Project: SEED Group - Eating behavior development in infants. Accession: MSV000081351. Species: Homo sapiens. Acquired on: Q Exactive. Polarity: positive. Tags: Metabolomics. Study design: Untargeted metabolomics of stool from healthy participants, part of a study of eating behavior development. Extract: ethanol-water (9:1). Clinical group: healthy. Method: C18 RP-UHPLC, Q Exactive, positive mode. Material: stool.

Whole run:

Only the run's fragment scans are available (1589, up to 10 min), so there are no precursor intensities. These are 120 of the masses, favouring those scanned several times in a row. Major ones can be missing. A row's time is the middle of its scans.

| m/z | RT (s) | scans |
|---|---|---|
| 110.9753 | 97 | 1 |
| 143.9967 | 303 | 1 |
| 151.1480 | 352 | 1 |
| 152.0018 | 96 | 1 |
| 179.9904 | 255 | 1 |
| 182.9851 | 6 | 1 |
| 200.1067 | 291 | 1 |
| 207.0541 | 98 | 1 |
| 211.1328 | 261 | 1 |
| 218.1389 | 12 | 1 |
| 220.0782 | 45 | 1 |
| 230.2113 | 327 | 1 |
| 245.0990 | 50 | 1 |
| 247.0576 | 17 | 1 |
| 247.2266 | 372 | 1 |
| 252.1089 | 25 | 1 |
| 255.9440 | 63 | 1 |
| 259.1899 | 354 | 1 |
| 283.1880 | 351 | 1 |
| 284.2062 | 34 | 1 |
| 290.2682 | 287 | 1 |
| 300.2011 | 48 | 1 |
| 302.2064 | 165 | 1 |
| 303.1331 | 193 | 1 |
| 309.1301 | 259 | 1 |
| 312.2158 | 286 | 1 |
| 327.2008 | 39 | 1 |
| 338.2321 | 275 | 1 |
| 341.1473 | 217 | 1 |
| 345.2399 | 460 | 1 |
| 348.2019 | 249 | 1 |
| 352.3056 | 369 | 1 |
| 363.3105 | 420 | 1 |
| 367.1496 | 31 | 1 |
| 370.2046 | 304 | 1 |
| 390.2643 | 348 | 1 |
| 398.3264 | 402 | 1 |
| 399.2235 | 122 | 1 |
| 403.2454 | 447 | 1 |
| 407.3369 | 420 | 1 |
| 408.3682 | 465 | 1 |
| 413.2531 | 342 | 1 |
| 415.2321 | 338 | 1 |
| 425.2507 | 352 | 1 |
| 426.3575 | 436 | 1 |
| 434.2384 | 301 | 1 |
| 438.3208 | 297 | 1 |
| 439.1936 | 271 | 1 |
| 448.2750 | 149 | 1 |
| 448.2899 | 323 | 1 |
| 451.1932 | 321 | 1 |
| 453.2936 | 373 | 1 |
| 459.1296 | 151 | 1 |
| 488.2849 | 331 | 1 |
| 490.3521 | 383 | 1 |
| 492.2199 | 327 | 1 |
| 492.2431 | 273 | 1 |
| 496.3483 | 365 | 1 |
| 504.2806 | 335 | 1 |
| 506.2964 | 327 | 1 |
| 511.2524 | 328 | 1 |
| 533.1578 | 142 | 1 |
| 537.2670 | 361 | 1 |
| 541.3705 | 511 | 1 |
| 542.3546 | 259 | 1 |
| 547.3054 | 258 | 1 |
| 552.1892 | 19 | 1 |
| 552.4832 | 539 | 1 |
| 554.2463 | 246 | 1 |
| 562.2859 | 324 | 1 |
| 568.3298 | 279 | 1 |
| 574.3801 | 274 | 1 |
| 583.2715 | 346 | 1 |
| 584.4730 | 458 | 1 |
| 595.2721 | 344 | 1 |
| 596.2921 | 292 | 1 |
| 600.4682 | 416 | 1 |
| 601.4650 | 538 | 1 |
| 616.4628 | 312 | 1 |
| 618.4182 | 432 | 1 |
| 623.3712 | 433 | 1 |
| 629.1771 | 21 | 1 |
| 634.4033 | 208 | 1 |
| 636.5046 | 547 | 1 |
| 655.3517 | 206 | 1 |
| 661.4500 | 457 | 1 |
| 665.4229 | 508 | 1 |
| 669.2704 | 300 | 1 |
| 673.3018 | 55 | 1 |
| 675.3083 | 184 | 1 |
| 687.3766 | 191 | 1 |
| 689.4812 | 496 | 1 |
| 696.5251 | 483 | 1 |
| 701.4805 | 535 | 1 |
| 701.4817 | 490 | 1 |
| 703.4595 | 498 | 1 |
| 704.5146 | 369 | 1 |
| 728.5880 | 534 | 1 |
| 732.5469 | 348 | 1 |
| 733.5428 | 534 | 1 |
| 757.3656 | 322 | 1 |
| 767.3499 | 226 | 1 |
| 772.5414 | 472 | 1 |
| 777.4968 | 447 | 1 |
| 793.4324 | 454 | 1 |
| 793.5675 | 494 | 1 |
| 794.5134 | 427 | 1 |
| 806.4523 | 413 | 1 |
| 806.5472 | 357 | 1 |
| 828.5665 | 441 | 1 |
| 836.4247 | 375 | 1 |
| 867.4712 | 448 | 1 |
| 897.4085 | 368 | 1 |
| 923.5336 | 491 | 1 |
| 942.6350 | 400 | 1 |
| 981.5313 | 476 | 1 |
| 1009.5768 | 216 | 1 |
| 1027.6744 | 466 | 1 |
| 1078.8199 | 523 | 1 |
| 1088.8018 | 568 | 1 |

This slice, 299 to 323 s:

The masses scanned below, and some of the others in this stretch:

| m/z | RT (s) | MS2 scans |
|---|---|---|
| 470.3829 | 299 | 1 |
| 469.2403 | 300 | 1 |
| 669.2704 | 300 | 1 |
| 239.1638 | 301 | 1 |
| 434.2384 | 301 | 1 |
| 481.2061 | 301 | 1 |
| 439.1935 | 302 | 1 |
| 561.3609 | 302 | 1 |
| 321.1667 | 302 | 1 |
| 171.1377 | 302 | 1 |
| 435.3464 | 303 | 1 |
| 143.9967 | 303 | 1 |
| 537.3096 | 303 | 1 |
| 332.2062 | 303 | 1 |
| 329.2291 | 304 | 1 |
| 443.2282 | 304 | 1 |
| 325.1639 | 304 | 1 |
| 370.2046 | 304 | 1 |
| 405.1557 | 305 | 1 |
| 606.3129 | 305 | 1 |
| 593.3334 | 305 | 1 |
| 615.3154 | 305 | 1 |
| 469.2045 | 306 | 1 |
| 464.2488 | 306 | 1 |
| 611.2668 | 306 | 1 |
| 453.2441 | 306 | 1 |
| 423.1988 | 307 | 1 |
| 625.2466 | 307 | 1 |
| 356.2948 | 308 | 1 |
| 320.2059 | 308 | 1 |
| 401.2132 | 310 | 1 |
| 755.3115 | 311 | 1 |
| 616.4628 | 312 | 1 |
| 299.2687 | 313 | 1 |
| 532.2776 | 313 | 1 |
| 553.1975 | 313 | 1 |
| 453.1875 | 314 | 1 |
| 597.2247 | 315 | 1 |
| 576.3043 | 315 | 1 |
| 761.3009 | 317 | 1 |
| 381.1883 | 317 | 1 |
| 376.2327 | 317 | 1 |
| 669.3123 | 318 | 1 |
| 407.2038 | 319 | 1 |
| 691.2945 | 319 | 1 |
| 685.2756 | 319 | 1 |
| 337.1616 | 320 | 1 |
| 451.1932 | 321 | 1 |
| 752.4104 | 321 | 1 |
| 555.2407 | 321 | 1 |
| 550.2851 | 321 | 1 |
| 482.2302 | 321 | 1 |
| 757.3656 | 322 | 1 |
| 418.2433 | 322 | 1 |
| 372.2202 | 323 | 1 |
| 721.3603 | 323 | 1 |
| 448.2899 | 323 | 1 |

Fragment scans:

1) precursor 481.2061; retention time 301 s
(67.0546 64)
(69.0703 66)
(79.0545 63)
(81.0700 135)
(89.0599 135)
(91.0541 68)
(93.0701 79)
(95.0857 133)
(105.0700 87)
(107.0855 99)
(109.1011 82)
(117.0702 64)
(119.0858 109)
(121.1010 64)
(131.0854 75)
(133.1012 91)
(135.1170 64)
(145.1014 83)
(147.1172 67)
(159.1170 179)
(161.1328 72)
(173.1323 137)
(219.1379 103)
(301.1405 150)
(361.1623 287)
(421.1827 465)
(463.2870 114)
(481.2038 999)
Ion C22H34NaO10+, likely [M+Na]+ of C22H34O10; structure open.
Peak assignments:
481.2038 C22H34NaO10+ (precursor)
421.1827 C20H30NaO8+ (C2H4O2 lost)
361.1623 C18H26NaO6+
301.1405 C16H22NaO4+
219.1379 C14H19O2+
173.1323 C13H17+
161.1328 C12H17+
159.1170 C12H15+
147.1172 C11H15+
145.1014 C11H13+
135.1170 C10H15+
131.0854 C10H11+
119.0858 C9H11+
117.0702 C9H9+
109.1011 C8H13+
107.0855 C8H11+
105.0700 C8H9+
95.0857 C7H11+
93.0701 C7H9+
91.0541 C7H7+
89.0599 C4H9O2+
81.0700 C6H9+
79.0545 C6H7+
69.0703 C5H9+
67.0546 C5H7+

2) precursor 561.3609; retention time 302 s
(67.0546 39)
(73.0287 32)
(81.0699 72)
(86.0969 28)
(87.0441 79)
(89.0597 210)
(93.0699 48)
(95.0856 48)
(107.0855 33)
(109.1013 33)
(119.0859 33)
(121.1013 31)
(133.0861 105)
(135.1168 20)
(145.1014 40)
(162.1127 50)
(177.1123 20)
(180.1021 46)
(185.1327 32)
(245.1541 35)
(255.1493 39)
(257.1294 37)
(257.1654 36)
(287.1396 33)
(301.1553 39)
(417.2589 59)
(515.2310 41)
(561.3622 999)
Fragments with one fitting formula: 162.1127 C7H16NO3+, 145.1014 C11H13+, 135.1168 C10H15+, 119.0859 C9H11+, 109.1013 C8H13+, 107.0855 C8H11+, 95.0856 C7H11+, 93.0699 C7H9+, 89.0597 C4H9O2+, 87.0441 C4H7O2+, 86.0969 C5H12N+, 81.0699 C6H9+, 73.0287 C3H5O2+, 67.0546 C5H7+. Possible markers: 89.0597 (polyethylene glycol unit).

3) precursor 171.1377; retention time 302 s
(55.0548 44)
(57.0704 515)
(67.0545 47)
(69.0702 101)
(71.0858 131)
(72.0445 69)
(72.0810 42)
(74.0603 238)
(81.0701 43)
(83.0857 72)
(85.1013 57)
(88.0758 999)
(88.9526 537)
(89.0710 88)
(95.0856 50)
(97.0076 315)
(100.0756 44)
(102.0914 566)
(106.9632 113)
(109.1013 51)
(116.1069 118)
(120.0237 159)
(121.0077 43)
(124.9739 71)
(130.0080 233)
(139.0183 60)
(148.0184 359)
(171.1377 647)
Composition C10H19O2+; not identified further. Some main peaks are unassigned, so the spectrum may be mixed.

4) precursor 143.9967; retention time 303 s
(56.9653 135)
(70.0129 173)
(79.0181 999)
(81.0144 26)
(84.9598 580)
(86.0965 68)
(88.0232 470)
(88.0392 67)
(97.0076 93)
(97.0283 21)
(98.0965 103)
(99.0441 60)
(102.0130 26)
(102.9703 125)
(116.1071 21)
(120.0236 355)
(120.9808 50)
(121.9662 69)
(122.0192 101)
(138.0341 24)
Fragments with one fitting formula: 79.0181 C5H3O+.

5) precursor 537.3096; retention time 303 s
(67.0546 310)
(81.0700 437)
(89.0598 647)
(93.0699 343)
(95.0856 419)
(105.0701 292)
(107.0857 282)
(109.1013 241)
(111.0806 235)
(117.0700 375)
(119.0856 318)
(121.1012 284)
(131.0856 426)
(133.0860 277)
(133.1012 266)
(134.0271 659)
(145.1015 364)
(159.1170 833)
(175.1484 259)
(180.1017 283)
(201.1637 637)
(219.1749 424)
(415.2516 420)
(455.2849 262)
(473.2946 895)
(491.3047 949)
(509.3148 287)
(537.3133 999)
Mass differences fit CO to 509.3148, CH2O2 to 491.3047, CH2O2 + H2O to 473.2946. Fragments with one fitting formula: 159.1170 C12H15+, 145.1015 C11H13+, 131.0856 C10H11+, 119.0856 C9H11+, 117.0700 C9H9+, 111.0806 C7H11O+, 109.1013 C8H13+, 107.0857 C8H11+, 105.0701 C8H9+, 95.0856 C7H11+, 93.0699 C7H9+, 89.0598 C4H9O2+, 81.0700 C6H9+, 67.0546 C5H7+. Possible markers: 89.0598 (polyethylene glycol unit).

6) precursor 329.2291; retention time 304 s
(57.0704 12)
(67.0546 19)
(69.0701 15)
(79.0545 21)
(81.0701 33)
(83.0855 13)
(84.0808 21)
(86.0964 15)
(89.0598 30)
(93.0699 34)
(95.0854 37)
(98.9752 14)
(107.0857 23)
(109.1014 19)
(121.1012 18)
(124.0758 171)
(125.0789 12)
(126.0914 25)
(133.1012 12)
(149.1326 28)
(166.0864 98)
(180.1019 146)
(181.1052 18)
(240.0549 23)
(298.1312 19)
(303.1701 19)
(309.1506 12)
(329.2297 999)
Fragments with one fitting formula: 149.1326 C11H17+, 126.0914 C7H12NO+, 124.0758 C7H10NO+, 109.1014 C8H13+, 107.0857 C8H11+, 95.0854 C7H11+, 93.0699 C7H9+, 89.0598 C4H9O2+, 86.0964 C5H12N+, 84.0808 C5H10N+, 83.0855 C6H11+, 81.0701 C6H9+, 79.0545 C6H7+, 69.0701 C5H9+, 67.0546 C5H7+, 57.0704 C4H9+. Possible markers: 89.0598 (polyethylene glycol unit).

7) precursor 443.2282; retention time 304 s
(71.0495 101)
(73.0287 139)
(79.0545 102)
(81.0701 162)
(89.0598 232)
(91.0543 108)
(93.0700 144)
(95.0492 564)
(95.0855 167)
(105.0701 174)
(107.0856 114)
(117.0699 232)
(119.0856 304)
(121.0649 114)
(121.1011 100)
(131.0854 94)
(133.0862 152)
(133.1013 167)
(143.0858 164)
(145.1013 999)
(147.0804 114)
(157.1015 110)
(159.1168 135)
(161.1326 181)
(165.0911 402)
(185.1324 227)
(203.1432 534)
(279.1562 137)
Ion C22H35O9+, likely [M+H]+ of C22H34O9; structure open.
Peak assignments:
203.1432 C14H19O+
185.1324 C14H17+
165.0911 C10H13O2+
161.1326 C12H17+
159.1168 C12H15+
157.1015 C12H13+
147.0804 C10H11O+
145.1013 C11H13+
143.0858 C11H11+
131.0854 C10H11+
121.0649 C8H9O+
119.0856 C9H11+
117.0699 C9H9+
107.0856 C8H11+
105.0701 C8H9+
95.0855 C7H11+
95.0492 C6H7O+
93.0700 C7H9+
91.0543 C7H7+
89.0598 C4H9O2+
81.0701 C6H9+
79.0545 C6H7+
73.0287 C3H5O2+
71.0495 C4H7O+

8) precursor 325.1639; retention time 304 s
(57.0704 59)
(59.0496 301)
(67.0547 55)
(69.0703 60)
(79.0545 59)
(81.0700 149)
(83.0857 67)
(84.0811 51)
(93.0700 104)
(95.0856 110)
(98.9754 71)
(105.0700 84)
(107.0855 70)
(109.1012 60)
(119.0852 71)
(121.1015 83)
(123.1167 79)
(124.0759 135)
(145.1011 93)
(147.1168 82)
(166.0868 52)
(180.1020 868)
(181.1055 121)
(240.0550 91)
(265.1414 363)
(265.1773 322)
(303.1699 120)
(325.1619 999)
Mass differences fit C6H12O6 to 145.1011. Fragments with one fitting formula: 166.0868 C9H12NO2+, 147.1168 C11H15+, 145.1011 C11H13+, 124.0759 C7H10NO+, 123.1167 C9H15+, 119.0852 C9H11+, 109.1012 C8H13+, 107.0855 C8H11+, 105.0700 C8H9+, 95.0856 C7H11+, 93.0700 C7H9+, 84.0811 C5H10N+, 83.0857 C6H11+, 81.0700 C6H9+, 79.0545 C6H7+, 69.0703 C5H9+, 67.0547 C5H7+, 59.0496 C3H7O+, 57.0704 C4H9+.

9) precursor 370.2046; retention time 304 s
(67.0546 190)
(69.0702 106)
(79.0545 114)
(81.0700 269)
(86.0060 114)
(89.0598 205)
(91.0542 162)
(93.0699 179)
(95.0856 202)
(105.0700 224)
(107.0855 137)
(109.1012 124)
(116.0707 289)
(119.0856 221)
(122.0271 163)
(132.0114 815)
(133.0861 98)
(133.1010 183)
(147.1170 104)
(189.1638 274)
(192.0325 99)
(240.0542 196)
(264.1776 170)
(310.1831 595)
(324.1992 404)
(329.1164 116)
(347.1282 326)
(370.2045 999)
Ion C19H32NO4S+, likely [M+H]+ of C19H31NO4S; structure open. Likely class: Carboxylic acids and derivatives.
Peak assignments:
370.2045 C19H32NO4S+ (precursor)
324.1992 C18H30NO2S+ (CH2O2 lost)
310.1831 C17H28NO2S+ (C2H4O2 lost)
264.1776 C16H26NS+
192.0325 C6H10NO4S+
189.1638 C14H21+
147.1170 C11H15+
132.0114 C4H6NO2S+
122.0271 C3H8NO2S+
119.0856 C9H11+
116.0707 C5H10NO2+
109.1012 C8H13+
107.0855 C8H11+
105.0700 C8H9+
95.0856 C7H11+
93.0699 C7H9+
91.0542 C7H7+
86.0060 C3H4NS+
81.0700 C6H9+
79.0545 C6H7+
69.0702 C5H9+
67.0546 C5H7+

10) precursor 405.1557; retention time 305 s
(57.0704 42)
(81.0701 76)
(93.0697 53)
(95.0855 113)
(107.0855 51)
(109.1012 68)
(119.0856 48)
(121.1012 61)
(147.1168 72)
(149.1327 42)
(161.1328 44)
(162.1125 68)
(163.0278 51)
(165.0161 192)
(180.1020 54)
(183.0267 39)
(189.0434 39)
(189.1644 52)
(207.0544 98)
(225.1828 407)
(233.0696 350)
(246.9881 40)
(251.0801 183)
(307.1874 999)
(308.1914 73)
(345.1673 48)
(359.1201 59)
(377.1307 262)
Ion C16H30NaO8S+, likely [M+Na]+ of C16H30O8S; structure open.
Peak assignments:
307.1874 C16H28NaO4+ (H2O4S lost)
246.9881 C6H8NaO7S+
225.1828 C12H26NaO2+
189.1644 C14H21+
161.1328 C12H17+
149.1327 C11H17+
147.1168 C11H15+
119.0856 C9H11+
109.1012 C8H13+
107.0855 C8H11+
95.0855 C7H11+
93.0697 C7H9+
81.0701 C6H9+
57.0704 C4H9+
Structure candidates for C16H30O8S [M+Na]+, most likely first:
15% 4-(2-decoxyethoxy)-4-oxo-3-sulfobutanoic acid, CCCCCCCCCCOCCOC(=O)C(CC(=O)O)S(=O)(=O)O
7% CCCCCCCCCCOCCOC(=O)CC(C(=O)O)S(=O)(=O)O (in silico)
3% 4-(3-nonoxypropoxy)-4-oxo-3-sulfobutanoic acid, CCCCCCCCCOCCCOC(=O)C(CC(=O)O)S(=O)(=O)O
75% something else

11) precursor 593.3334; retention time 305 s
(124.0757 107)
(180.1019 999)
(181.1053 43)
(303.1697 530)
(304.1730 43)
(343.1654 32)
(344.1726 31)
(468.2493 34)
[M+H]+ of C33H44N4O6, probably Urobilinogen, CCC1=C(C)C(Cc2[nH]c(Cc3[nH]c(CC4NC(=O)C(C)=C4CC)c(C)c3CCC(=O)O)c(CCC(=O)O)c2C)NC1=O. Likely class: Tetrapyrroles and derivatives.
Peak assignments:
303.1697 C17H23N2O3+
180.1019 C10H14NO2+
124.0757 C7H10NO+
Structure candidates for C33H44N4O6 [M+H]+, most likely first:
70% Urobilinogen, CCC1=C(C)C(Cc2[nH]c(Cc3[nH]c(CC4NC(=O)C(C)=C4CC)c(C)c3CCC(=O)O)c(CCC(=O)O)c2C)NC1=O
6% CCC1=C(C)C(Cc2[nH]c(Cc3[nH]c(CC4NC(=O)C(CC)=C4C)c(C)c3CCC(=O)O)c(CCC(=O)O)c2C)NC1=O
24% something else

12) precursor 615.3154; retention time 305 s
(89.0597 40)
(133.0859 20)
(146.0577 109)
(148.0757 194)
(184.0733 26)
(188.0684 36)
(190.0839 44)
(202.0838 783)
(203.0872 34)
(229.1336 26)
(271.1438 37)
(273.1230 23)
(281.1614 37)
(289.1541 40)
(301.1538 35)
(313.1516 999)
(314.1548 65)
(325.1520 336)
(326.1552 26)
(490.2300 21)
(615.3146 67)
Comes out with scan 11, and the two masses fit one molecule, C33H44N4O6, as [M+H]+ there and [M+Na]+ here. [M+Na]+ of C33H44N4O6, probably Urobilinogen, CCC1=C(C)C(Cc2[nH]c(Cc3[nH]c(CC4NC(=O)C(C)=C4CC)c(C)c3CCC(=O)O)c(CCC(=O)O)c2C)NC1=O. Likely class: Tetrapyrroles and derivatives.
Peak assignments:
615.3146 C33H44N4NaO6+ (precursor)
289.1541 C16H21N2O3+
202.0838 C10H13NNaO2+
190.0839 C9H13NNaO2+
148.0757 C9H10NO+
146.0577 C7H9NNaO+
Structure candidates for C33H44N4O6 [M+Na]+, most likely first:
72% Urobilinogen, CCC1=C(C)C(Cc2[nH]c(Cc3[nH]c(CC4NC(=O)C(C)=C4CC)c(C)c3CCC(=O)O)c(CCC(=O)O)c2C)NC1=O
8% CCC1=C(C)C(Cc2[nH]c(Cc3[nH]c(CC4NC(=O)C(CC)=C4C)c(C)c3CCC(=O)O)c(CCC(=O)O)c2C)NC1=O
20% something else

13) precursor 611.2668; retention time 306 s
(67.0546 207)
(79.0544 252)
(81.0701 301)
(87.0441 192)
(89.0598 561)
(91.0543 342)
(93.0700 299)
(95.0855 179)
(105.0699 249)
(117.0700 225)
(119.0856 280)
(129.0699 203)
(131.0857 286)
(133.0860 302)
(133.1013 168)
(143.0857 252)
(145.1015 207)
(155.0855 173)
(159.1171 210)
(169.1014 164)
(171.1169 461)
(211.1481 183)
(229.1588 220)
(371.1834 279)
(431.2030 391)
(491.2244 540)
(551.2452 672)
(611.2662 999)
Ion formula probably C28H44NaO13+.
Peak assignments:
611.2662 C28H44NaO13+ (precursor)
551.2452 C26H40NaO11+ (C2H4O2 lost)
491.2244 C24H36NaO9+
431.2030 C22H32NaO7+
371.1834 C20H28NaO5+
229.1588 C16H21O+
211.1481 C16H19+
171.1169 C13H15+
169.1014 C13H13+
159.1171 C12H15+
155.0855 C12H11+
145.1015 C11H13+
143.0857 C11H11+
131.0857 C10H11+
129.0699 C10H9+
119.0856 C9H11+
117.0700 C9H9+
105.0699 C8H9+
95.0855 C7H11+
93.0700 C7H9+
91.0543 C7H7+
89.0598 C4H9O2+
87.0441 C4H7O2+
81.0701 C6H9+
79.0544 C6H7+
67.0546 C5H7+

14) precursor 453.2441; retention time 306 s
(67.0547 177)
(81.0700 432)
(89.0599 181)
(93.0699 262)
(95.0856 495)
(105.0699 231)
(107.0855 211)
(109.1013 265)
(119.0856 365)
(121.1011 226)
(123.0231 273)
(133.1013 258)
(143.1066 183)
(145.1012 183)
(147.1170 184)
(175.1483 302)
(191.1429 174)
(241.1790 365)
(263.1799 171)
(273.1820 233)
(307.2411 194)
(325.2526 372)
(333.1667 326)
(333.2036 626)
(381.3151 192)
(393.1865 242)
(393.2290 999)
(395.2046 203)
Mass differences fit C6H12O6 to 273.1820. Fragments with one fitting formula: 147.1170 C11H15+, 145.1012 C11H13+, 143.1066 C8H15O2+, 119.0856 C9H11+, 109.1013 C8H13+, 107.0855 C8H11+, 105.0699 C8H9+, 95.0856 C7H11+, 93.0699 C7H9+, 89.0599 C4H9O2+, 81.0700 C6H9+, 67.0547 C5H7+. Possible markers: 89.0599 (polyethylene glycol unit).

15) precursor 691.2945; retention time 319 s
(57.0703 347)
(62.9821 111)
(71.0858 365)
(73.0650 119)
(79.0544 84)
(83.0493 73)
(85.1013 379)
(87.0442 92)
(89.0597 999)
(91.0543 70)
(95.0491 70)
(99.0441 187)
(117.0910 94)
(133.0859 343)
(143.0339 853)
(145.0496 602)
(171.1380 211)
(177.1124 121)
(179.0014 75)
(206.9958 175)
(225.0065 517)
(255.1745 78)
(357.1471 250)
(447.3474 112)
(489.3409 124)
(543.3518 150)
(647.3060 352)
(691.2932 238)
Ranked ion formulas (unconfirmed): C36H51O9S2+, score 0.11. Mass differences fit CO2 to 647.3060. Fragments with one fitting formula: 171.1380 C10H19O2+, 117.0910 C6H13O2+, 99.0441 C5H7O2+, 95.0491 C6H7O+, 91.0543 C7H7+, 89.0597 C4H9O2+, 87.0442 C4H7O2+, 85.1013 C6H13+, 83.0493 C5H7O+, 79.0544 C6H7+, 73.0650 C4H9O+, 71.0858 C5H11+, 57.0703 C4H9+. Possible markers: 89.0597 (polyethylene glycol unit).

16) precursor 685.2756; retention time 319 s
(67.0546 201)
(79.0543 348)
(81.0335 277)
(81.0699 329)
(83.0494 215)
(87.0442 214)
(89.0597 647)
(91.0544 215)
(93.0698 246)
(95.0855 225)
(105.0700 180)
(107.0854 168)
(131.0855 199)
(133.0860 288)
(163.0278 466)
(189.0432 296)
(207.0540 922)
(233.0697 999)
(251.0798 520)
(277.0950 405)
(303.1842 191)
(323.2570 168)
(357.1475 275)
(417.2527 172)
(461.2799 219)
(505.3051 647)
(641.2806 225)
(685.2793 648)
Fragments with one fitting formula: 131.0855 C10H11+, 107.0854 C8H11+, 105.0700 C8H9+, 95.0855 C7H11+, 93.0698 C7H9+, 91.0544 C7H7+, 89.0597 C4H9O2+, 87.0442 C4H7O2+, 83.0494 C5H7O+, 81.0699 C6H9+, 81.0335 C5H5O+, 79.0543 C6H7+, 67.0546 C5H7+. Possible markers: 91.0544 (benzyl or tropylium), 89.0597 (polyethylene glycol unit).

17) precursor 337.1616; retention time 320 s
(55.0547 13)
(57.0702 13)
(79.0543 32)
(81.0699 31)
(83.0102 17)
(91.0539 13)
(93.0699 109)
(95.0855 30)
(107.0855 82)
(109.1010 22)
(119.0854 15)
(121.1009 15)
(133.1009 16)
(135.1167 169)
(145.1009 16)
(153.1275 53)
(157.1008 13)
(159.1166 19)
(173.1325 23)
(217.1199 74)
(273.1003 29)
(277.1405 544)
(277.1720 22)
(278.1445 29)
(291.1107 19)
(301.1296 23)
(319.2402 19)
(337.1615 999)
Ion C16H26NaO6+, likely [M+Na]+ of C16H26O6; structure open.
Peak assignments:
337.1615 C16H26NaO6+ (precursor)
277.1405 C14H22NaO4+ (C2H4O2 lost)
217.1199 C12H18NaO2+
173.1325 C13H17+
153.1275 C10H17O+
135.1167 C10H15+
109.1010 C8H13+
107.0855 C8H11+
95.0855 C7H11+
93.0699 C7H9+
81.0699 C6H9+
79.0543 C6H7+
Structure candidates for C16H26O6 [M+Na]+, most likely first:
24% CC(=O)OCC(C)C1CC(OC(C)=O)C(C)C1COC(C)=O
11% CC(=O)OCC1(C)CCCC(OC(C)=O)C1(C)COC(C)=O
8% CC(=O)OC1CC(C)(C(C)C)CC(OC(C)=O)C1OC(C)=O
8% CC(=O)OCC(OC(C)=O)C(C)(C)C(C=C(C)C)OC(C)=O
49% something else

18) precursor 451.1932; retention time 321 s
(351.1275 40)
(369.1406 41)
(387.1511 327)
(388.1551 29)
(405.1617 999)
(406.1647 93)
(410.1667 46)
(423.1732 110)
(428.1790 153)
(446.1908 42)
Ion formula probably C21H32NaO9+. Another ion of the same compound would help confirm this. Some main peaks are unassigned, so the spectrum may be mixed.

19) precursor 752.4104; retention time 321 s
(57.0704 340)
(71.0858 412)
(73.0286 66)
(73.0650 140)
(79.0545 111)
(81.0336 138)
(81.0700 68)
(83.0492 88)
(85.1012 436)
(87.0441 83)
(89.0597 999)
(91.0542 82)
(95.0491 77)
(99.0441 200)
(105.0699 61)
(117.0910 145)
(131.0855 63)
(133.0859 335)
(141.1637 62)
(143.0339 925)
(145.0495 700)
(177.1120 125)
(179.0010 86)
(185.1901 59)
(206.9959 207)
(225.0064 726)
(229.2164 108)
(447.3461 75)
Fragments with one fitting formula: 141.1637 C10H21+, 131.0855 C10H11+, 117.0910 C6H13O2+, 105.0699 C8H9+, 99.0441 C5H7O2+, 95.0491 C6H7O+, 91.0542 C7H7+, 89.0597 C4H9O2+, 87.0441 C4H7O2+, 85.1012 C6H13+, 83.0492 C5H7O+, 81.0700 C6H9+, 81.0336 C5H5O+, 79.0545 C6H7+, 73.0650 C4H9O+, 73.0286 C3H5O2+, 71.0858 C5H11+, 57.0704 C4H9+. Possible markers: 89.0597 (polyethylene glycol unit).

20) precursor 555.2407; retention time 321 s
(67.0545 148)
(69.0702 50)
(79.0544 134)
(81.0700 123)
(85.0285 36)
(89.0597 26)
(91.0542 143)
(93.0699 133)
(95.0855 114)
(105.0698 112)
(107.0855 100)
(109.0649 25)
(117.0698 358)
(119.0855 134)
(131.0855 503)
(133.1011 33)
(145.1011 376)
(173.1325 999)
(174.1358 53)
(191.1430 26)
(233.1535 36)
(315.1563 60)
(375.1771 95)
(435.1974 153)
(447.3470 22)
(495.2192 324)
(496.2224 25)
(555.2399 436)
Ion C25H40NaO12+, likely [M+Na]+ of C25H40O12; structure open. Another ion of the same compound would help confirm this.
Peak assignments:
555.2399 C25H40NaO12+ (precursor)
495.2192 C23H36NaO10+ (C2H4O2 lost)
435.1974 C21H32NaO8+
375.1771 C19H28NaO6+
315.1563 C17H24NaO4+
173.1325 C13H17+
145.1011 C11H13+
131.0855 C10H11+
119.0855 C9H11+
117.0698 C9H9+
107.0855 C8H11+
105.0698 C8H9+
95.0855 C7H11+
93.0699 C7H9+
91.0542 C7H7+
81.0700 C6H9+
79.0544 C6H7+
69.0702 C5H9+
67.0545 C5H7+

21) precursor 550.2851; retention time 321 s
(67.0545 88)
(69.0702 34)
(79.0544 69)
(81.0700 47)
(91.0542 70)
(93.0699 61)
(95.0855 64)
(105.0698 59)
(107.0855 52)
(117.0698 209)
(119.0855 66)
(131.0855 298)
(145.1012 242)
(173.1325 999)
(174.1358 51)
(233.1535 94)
Comes out with scan 20, and together they fit one molecule, C25H40O12, as [M+Na]+ there and [M+NH4]+ here. That would make the ion C25H44NO12+.
Peak assignments:
233.1535 C15H21O2+
173.1325 C13H17+
145.1012 C11H13+
131.0855 C10H11+
119.0855 C9H11+
117.0698 C9H9+
107.0855 C8H11+
105.0698 C8H9+
95.0855 C7H11+
93.0699 C7H9+
91.0542 C7H7+
81.0700 C6H9+
79.0544 C6H7+
67.0545 C5H7+

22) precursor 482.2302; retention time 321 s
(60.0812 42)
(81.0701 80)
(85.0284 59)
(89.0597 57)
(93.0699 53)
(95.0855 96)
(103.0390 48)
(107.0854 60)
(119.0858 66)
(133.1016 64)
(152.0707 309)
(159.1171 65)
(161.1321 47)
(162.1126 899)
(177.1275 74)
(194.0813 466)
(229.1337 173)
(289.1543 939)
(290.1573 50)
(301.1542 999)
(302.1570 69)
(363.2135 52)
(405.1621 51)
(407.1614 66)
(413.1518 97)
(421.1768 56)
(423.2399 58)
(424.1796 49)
Fragments with one fitting formula: 162.1126 C7H16NO3+, 159.1171 C12H15+, 152.0707 C8H10NO2+, 119.0858 C9H11+, 107.0854 C8H11+, 95.0855 C7H11+, 93.0699 C7H9+, 89.0597 C4H9O2+, 85.0284 C4H5O2+, 81.0701 C6H9+.

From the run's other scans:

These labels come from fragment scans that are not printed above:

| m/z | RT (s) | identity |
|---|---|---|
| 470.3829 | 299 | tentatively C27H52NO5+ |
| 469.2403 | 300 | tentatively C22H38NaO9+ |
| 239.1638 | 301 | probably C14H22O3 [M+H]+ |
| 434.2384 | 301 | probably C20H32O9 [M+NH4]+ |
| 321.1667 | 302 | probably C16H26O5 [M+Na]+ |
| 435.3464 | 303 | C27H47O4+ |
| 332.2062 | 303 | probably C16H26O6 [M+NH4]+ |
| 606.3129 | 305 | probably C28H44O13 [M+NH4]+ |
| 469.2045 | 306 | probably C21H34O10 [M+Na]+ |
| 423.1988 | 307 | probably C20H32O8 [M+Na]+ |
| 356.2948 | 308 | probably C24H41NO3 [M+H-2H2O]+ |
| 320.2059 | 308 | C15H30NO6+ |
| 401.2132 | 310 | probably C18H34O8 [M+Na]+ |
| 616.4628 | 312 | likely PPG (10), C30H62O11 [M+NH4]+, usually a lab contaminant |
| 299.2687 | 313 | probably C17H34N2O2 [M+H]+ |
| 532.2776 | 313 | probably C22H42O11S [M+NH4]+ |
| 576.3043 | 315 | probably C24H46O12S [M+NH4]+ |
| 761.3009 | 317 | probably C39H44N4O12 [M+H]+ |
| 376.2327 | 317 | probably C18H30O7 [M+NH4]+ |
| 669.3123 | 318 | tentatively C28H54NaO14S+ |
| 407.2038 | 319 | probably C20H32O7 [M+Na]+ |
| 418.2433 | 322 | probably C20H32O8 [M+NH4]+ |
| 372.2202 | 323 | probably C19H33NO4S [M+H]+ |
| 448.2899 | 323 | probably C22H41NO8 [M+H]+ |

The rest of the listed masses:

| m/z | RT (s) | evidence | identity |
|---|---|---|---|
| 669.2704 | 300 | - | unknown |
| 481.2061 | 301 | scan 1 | probably C22H34O10 [M+Na]+ |
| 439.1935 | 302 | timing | probably [M+Na]+ of the molecule that gives 434.2384 (C20H32O9) |
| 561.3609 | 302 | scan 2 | unknown |
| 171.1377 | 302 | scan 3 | probably C10H19O2+ (the spectrum may be mixed) |
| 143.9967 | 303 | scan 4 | unknown |
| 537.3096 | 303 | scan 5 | unknown |
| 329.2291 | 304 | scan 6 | unknown |
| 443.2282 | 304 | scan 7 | probably C22H34O9 [M+H]+ |
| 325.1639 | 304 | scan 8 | unknown |
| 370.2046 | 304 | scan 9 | probably C19H31NO4S [M+H]+ |
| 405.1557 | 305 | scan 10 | probably C16H30O8S [M+Na]+ |
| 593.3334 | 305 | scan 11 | likely Urobilinogen, C33H44N4O6 [M+H]+ |
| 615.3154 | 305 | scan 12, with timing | probably [M+Na]+ of the molecule that gives 593.3334 (likely Urobilinogen) |
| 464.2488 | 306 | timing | probably [M+NH4]+ of the molecule that gives 469.2045 (C21H34O10) |
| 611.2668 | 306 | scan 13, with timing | probably [M+Na]+ of the molecule that gives 606.3129 (C28H44O13) |
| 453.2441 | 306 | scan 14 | unknown |
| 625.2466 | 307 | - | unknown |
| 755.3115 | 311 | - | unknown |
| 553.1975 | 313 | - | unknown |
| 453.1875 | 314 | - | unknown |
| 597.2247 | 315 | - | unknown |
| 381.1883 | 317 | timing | probably [M+Na]+ of the molecule that gives 376.2327 (C18H30O7) |
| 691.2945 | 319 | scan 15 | unknown |
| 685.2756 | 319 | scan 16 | unknown |
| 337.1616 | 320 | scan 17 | probably C16H26O6 [M+Na]+ |
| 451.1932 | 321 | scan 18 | tentatively C21H32NaO9+ (the spectrum may be mixed) |
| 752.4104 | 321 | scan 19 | unknown |
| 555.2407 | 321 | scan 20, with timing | probably [M+Na]+ of the molecule that gives 550.2851 (C25H40O12) |
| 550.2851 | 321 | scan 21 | probably C25H40O12 [M+NH4]+ |
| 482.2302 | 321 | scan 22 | unknown |
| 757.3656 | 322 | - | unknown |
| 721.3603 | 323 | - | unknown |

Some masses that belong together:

- At 301 s, 2 masses probably come from one molecule, C20H32O9: 434.2384 [M+NH4]+ and 439.1935 [M+Na]+.
- At 305 s, 2 masses probably come from one molecule, C28H44O13: 606.3129 [M+NH4]+ and 611.2668 [M+Na]+.
- At 305 s, 2 masses probably come from one molecule, likely Urobilinogen (C33H44N4O6): 593.3334 [M+H]+ and 615.3154 [M+Na]+.
- At 306 s, 2 masses probably come from one molecule, C21H34O10: 469.2045 [M+Na]+ and 464.2488 [M+NH4]+.
- At 317 s, 2 masses probably come from one molecule, C18H30O7: 376.2327 [M+NH4]+ and 381.1883 [M+Na]+.
- At 321 s, 2 masses probably come from one molecule, C25H40O12: 550.2851 [M+NH4]+ and 555.2407 [M+Na]+.